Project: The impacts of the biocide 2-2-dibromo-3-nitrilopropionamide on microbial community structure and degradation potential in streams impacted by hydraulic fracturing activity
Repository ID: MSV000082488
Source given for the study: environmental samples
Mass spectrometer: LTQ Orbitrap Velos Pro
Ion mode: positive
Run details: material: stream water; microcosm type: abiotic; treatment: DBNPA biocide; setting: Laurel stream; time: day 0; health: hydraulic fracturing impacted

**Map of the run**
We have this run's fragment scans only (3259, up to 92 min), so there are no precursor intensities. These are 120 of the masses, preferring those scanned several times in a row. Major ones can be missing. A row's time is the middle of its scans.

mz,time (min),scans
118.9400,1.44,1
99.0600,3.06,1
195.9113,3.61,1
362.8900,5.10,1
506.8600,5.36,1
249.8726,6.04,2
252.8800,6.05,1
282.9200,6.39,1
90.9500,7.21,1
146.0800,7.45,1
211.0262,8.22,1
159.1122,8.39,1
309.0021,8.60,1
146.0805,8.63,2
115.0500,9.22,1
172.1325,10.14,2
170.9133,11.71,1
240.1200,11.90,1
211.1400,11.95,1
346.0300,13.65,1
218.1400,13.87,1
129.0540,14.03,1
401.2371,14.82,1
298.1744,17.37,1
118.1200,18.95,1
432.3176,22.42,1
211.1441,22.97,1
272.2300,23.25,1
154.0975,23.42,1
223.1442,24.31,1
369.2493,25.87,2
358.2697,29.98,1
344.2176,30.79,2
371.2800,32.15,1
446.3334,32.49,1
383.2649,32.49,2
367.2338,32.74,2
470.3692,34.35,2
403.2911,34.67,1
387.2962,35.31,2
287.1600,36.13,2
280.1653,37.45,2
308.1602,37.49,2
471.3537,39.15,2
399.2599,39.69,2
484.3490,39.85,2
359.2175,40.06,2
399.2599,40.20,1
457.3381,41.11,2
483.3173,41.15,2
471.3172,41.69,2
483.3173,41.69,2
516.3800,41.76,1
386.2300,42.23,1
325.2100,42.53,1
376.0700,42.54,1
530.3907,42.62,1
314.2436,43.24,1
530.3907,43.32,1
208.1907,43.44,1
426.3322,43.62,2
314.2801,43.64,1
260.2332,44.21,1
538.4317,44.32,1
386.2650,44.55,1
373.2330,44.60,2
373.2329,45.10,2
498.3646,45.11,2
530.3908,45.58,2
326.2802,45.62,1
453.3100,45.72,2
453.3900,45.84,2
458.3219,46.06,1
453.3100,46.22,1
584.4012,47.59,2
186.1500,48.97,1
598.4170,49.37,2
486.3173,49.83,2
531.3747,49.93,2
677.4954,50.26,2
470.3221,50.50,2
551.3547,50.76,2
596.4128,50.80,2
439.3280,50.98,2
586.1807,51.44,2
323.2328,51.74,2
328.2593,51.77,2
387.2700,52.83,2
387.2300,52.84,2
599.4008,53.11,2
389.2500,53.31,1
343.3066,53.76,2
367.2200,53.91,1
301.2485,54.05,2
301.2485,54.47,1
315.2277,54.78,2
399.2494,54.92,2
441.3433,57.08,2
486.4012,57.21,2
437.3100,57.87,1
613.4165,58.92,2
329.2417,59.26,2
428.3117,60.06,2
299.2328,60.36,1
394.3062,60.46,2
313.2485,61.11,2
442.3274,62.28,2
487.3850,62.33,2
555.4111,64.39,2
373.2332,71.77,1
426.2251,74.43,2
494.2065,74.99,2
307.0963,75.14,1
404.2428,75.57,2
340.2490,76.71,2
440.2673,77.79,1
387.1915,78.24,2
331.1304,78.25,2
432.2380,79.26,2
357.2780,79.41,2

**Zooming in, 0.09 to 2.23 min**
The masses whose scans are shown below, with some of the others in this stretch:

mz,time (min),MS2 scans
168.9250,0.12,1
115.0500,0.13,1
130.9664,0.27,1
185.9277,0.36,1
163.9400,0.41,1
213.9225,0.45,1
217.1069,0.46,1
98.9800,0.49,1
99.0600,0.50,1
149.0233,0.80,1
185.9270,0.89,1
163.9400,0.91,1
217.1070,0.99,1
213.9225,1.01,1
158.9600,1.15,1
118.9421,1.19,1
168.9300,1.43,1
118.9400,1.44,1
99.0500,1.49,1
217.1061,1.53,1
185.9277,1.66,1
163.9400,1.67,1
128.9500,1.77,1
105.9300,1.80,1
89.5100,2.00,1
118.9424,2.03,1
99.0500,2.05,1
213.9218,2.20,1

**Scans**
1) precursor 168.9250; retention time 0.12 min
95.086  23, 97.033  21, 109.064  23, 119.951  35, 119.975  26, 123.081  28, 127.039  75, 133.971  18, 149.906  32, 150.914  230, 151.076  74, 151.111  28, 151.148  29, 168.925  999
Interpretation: Reads as iron adduct ion (FeCH5O4S+). (p = 0.75)

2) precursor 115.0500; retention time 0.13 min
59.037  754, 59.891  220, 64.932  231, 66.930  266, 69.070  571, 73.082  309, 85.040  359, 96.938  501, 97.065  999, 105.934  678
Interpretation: C4H7N2O2+; most likely C4H6N2O2 as [M+H]+. No structure assigned. Some main peaks are unassigned, so the spectrum may be mixed.

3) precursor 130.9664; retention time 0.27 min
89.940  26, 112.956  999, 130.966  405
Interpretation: Ion formula probably C2H5Cl2O2+. (p = 0.54).
Ranked candidates for C2H4Cl2O2 [M+H]+: 2,2-Dichloro-1,1-ethanediol, OC(O)C(Cl)Cl, p=0.14; dichloro(methoxy)methanol, COC(O)(Cl)Cl, p=0.09; not listed, p=0.77
Peak assignments: 130.966 = C2H5Cl2O2+ (precursor); 112.956 = C2H3Cl2O+

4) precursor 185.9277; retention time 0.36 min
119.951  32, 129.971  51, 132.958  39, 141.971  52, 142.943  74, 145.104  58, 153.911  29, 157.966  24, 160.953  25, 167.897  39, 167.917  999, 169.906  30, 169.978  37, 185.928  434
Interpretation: Likely inorganic or metal-containing ion. (p = 0.80)

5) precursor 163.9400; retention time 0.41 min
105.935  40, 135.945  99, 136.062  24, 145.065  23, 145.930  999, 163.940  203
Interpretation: Likely inorganic or metal-containing ion. (p = 0.80)

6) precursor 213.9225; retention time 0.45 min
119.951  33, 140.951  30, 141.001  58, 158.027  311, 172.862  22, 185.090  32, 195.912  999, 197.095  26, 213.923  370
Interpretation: C5H3Cl3NO2+; most likely C5H2Cl3NO2 as [M+H]+. No structure assigned. (p = 0.85).
Ranked candidates for C5H2Cl3NO2 [M+H]+: 3,4,5-trichloro-1H-pyrrole-2-carboxylic acid, O=C(O)c1[nH]c(Cl)c(Cl)c1Cl, p=0.47; 1,4,5-trichloropyrrole-2-carboxylic acid, O=C(O)c1cc(Cl)c(Cl)n1Cl, p=0.04; O=C(O)c1c(Cl)[nH]c(Cl)c1Cl (in silico), p=0.03; not listed, p=0.46
Peak assignments: 213.923 = C5H3Cl3NO2+ (precursor); 195.912 = C5HCl3NO+

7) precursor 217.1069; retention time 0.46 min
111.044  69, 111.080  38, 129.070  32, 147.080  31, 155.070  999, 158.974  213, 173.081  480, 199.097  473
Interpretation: Ion formula probably C10H17O5+. This spectrum alone may not be enough to confirm it. (p = 0.83).
Ranked candidates: Lactone G (AA-DEG), O=C1CCCCC(=O)OCCOCCO1 as [M+H]+, p=0.27; bis(2-hydroxyethyl) hexanedioate, O=C(CCCCC(=O)OCCO)OCCO as [M+H-H2O]+, p=0.07; 6-[2-(2-hydroxyethoxy)ethoxy]-6-oxohexanoic acid, O=C(O)CCCCC(=O)OCCOCCO as [M+H-H2O]+, p=0.07; not listed, p=0.59
Peak assignments: 199.097 = C10H15O4+; 173.081 = C8H13O4+; 155.070 = C8H11O3+; 111.044 = C6H7O2+

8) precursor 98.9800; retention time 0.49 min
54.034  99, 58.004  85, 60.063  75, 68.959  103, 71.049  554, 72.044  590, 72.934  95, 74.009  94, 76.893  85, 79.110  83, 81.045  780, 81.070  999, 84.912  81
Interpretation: Unknown.

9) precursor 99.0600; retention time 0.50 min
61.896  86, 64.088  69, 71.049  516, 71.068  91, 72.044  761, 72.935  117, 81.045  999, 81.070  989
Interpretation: Unknown.

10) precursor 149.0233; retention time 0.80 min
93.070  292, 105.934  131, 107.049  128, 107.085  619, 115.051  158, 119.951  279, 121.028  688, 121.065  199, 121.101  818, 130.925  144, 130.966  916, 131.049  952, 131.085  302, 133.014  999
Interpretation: Neutral losses: CO to 121.028.

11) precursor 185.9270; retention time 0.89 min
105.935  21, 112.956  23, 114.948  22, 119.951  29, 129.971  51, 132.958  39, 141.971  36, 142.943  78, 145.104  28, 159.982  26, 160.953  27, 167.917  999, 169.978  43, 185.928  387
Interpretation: Likely inorganic or metal-containing ion. (p = 0.80)

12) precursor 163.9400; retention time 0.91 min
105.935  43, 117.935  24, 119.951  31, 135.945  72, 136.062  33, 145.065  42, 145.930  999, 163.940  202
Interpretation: Likely inorganic or metal-containing ion. (p = 0.80)

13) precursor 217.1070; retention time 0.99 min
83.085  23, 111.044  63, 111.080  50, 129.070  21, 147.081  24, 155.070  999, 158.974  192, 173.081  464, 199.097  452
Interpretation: Ion formula probably C10H17O5+. This spectrum alone may not be enough to confirm it. (p = 0.83).
Ranked candidates: Lactone G (AA-DEG), O=C1CCCCC(=O)OCCOCCO1 as [M+H]+, p=0.27; bis(2-hydroxyethyl) hexanedioate, O=C(CCCCC(=O)OCCO)OCCO as [M+H-H2O]+, p=0.07; 6-[2-(2-hydroxyethoxy)ethoxy]-6-oxohexanoic acid, O=C(O)CCCCC(=O)OCCOCCO as [M+H-H2O]+, p=0.07; not listed, p=0.59
Peak assignments: 199.097 = C10H15O4+; 173.081 = C8H13O4+; 155.070 = C8H11O3+; 111.080 = C7H11O+; 111.044 = C6H7O2+

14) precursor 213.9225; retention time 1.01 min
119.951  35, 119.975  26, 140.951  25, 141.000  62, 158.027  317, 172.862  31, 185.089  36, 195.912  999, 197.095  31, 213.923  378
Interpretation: C5H3Cl3NO2+; most likely C5H2Cl3NO2 as [M+H]+. No structure assigned. (p = 0.85).
Ranked candidates for C5H2Cl3NO2 [M+H]+: 3,4,5-trichloro-1H-pyrrole-2-carboxylic acid, O=C(O)c1[nH]c(Cl)c(Cl)c1Cl, p=0.47; 1,4,5-trichloropyrrole-2-carboxylic acid, O=C(O)c1cc(Cl)c(Cl)n1Cl, p=0.04; O=C(O)c1c(Cl)[nH]c(Cl)c1Cl (in silico), p=0.03; not listed, p=0.46
Peak assignments: 213.923 = C5H3Cl3NO2+ (precursor); 195.912 = C5HCl3NO+

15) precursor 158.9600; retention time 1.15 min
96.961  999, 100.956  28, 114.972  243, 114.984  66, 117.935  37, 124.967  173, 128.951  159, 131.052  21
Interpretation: Likely inorganic or metal-containing ion. (p = 0.80)

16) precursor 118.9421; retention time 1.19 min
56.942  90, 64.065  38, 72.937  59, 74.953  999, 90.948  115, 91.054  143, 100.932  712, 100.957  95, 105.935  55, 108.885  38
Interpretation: Likely inorganic or metal-containing ion. (p = 0.80)

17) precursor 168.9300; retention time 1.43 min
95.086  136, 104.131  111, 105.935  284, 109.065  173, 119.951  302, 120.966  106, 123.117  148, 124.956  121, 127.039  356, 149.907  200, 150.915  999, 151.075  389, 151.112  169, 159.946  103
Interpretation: Not annotated.

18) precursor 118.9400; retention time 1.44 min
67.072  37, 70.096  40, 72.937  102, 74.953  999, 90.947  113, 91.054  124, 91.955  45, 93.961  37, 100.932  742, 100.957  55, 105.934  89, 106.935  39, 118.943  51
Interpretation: Likely inorganic or metal-containing ion. (p = 0.80)

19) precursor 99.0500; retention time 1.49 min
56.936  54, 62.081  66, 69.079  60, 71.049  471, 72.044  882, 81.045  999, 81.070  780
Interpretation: Unassigned.

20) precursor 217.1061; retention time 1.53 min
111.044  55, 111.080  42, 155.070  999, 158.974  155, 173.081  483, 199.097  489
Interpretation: Ion formula probably C10H17O5+. This spectrum alone may not be enough to confirm it. (p = 0.82).
Ranked candidates: Lactone G (AA-DEG), O=C1CCCCC(=O)OCCOCCO1 as [M+H]+, p=0.27; bis(2-hydroxyethyl) hexanedioate, O=C(CCCCC(=O)OCCO)OCCO as [M+H-H2O]+, p=0.07; 6-[2-(2-hydroxyethoxy)ethoxy]-6-oxohexanoic acid, O=C(O)CCCCC(=O)OCCOCCO as [M+H-H2O]+, p=0.07; not listed, p=0.59
Peak assignments: 199.097 = C10H15O4+; 173.081 = C8H13O4+; 155.070 = C8H11O3+; 111.080 = C7H11O+; 111.044 = C6H7O2+

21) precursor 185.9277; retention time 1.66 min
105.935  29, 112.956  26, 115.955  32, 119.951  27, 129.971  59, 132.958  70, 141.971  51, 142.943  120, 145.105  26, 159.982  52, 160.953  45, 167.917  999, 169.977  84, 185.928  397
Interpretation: Likely inorganic or metal-containing ion. (p = 0.80)

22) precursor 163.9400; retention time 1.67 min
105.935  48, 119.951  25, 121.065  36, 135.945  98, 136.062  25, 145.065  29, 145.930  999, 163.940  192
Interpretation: Likely inorganic or metal-containing ion. (p = 0.80)

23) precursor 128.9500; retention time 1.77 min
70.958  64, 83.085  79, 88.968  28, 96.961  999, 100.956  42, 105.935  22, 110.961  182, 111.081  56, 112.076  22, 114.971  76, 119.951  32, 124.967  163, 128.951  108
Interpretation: Likely inorganic or metal-containing ion. (p = 0.80)

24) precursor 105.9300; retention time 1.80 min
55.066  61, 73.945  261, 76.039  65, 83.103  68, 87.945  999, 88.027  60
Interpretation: Likely inorganic or metal-containing ion. (p = 0.80)

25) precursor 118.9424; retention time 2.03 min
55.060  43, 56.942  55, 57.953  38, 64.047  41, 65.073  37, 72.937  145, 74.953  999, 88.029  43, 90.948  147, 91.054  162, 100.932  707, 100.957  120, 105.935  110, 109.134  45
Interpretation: Likely inorganic or metal-containing ion. (p = 0.80)

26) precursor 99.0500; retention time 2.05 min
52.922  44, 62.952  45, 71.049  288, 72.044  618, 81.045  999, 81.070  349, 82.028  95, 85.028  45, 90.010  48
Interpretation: Unknown.

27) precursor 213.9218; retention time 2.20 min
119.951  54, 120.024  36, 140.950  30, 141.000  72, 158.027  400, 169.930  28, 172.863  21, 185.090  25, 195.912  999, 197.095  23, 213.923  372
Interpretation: C5H3Cl3NO2+; most likely C5H2Cl3NO2 as [M+H]+. No structure assigned. (p = 0.85).
Ranked candidates for C5H2Cl3NO2 [M+H]+: 3,4,5-trichloro-1H-pyrrole-2-carboxylic acid, O=C(O)c1[nH]c(Cl)c(Cl)c1Cl, p=0.47; 1,4,5-trichloropyrrole-2-carboxylic acid, O=C(O)c1cc(Cl)c(Cl)n1Cl, p=0.04; O=C(O)c1c(Cl)[nH]c(Cl)c1Cl (in silico), p=0.03; not listed, p=0.46
Peak assignments: 213.923 = C5H3Cl3NO2+ (precursor); 195.912 = C5HCl3NO+

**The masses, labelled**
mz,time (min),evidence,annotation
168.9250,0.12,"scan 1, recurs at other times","probably an iron adduct ion (perhaps background, or a peak's tail)"
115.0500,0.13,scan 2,probably C4H6N2O2 [M+H]+ (the spectrum may be mixed)
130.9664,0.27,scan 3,tentatively C2H5Cl2O2+
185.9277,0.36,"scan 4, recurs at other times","probably an inorganic or metal-containing ion (perhaps background, or a peak's tail)"
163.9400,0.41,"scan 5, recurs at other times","probably an inorganic or metal-containing ion (perhaps background, or a peak's tail)"
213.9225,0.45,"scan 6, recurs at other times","probably C5H2Cl3NO2 [M+H]+ (perhaps background, or a peak's tail)"
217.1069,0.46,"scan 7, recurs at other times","tentatively C10H17O5+ (perhaps background, or a peak's tail)"
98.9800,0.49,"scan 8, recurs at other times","unassigned (perhaps background, or a peak's tail)"
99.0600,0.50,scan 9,unassigned
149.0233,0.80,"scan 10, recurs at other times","unassigned (perhaps background, or a peak's tail)"
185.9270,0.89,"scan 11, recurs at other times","probably an inorganic or metal-containing ion (perhaps background, or a peak's tail)"
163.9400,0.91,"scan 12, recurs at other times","probably an inorganic or metal-containing ion (perhaps background, or a peak's tail)"
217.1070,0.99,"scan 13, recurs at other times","tentatively C10H17O5+ (perhaps background, or a peak's tail)"
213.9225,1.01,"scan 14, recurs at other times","probably C5H2Cl3NO2 [M+H]+ (perhaps background, or a peak's tail)"
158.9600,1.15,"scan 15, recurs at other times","probably an inorganic or metal-containing ion (perhaps background, or a peak's tail)"
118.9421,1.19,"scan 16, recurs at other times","probably an inorganic or metal-containing ion (perhaps background, or a peak's tail)"
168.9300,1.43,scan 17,unassigned
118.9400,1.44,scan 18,probably an inorganic or metal-containing ion
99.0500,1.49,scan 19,unassigned
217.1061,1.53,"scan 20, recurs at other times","tentatively C10H17O5+ (perhaps background, or a peak's tail)"
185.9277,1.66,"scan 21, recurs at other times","probably an inorganic or metal-containing ion (perhaps background, or a peak's tail)"
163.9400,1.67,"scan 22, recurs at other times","probably an inorganic or metal-containing ion (perhaps background, or a peak's tail)"
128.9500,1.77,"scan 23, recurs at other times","probably an inorganic or metal-containing ion (perhaps background, or a peak's tail)"
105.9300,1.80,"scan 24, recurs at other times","probably an inorganic or metal-containing ion (perhaps background, or a peak's tail)"
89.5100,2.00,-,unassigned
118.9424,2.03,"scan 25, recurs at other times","probably an inorganic or metal-containing ion (perhaps background, or a peak's tail)"
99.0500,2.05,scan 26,unassigned
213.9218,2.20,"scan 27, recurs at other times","probably C5H2Cl3NO2 [M+H]+ (perhaps background, or a peak's tail)"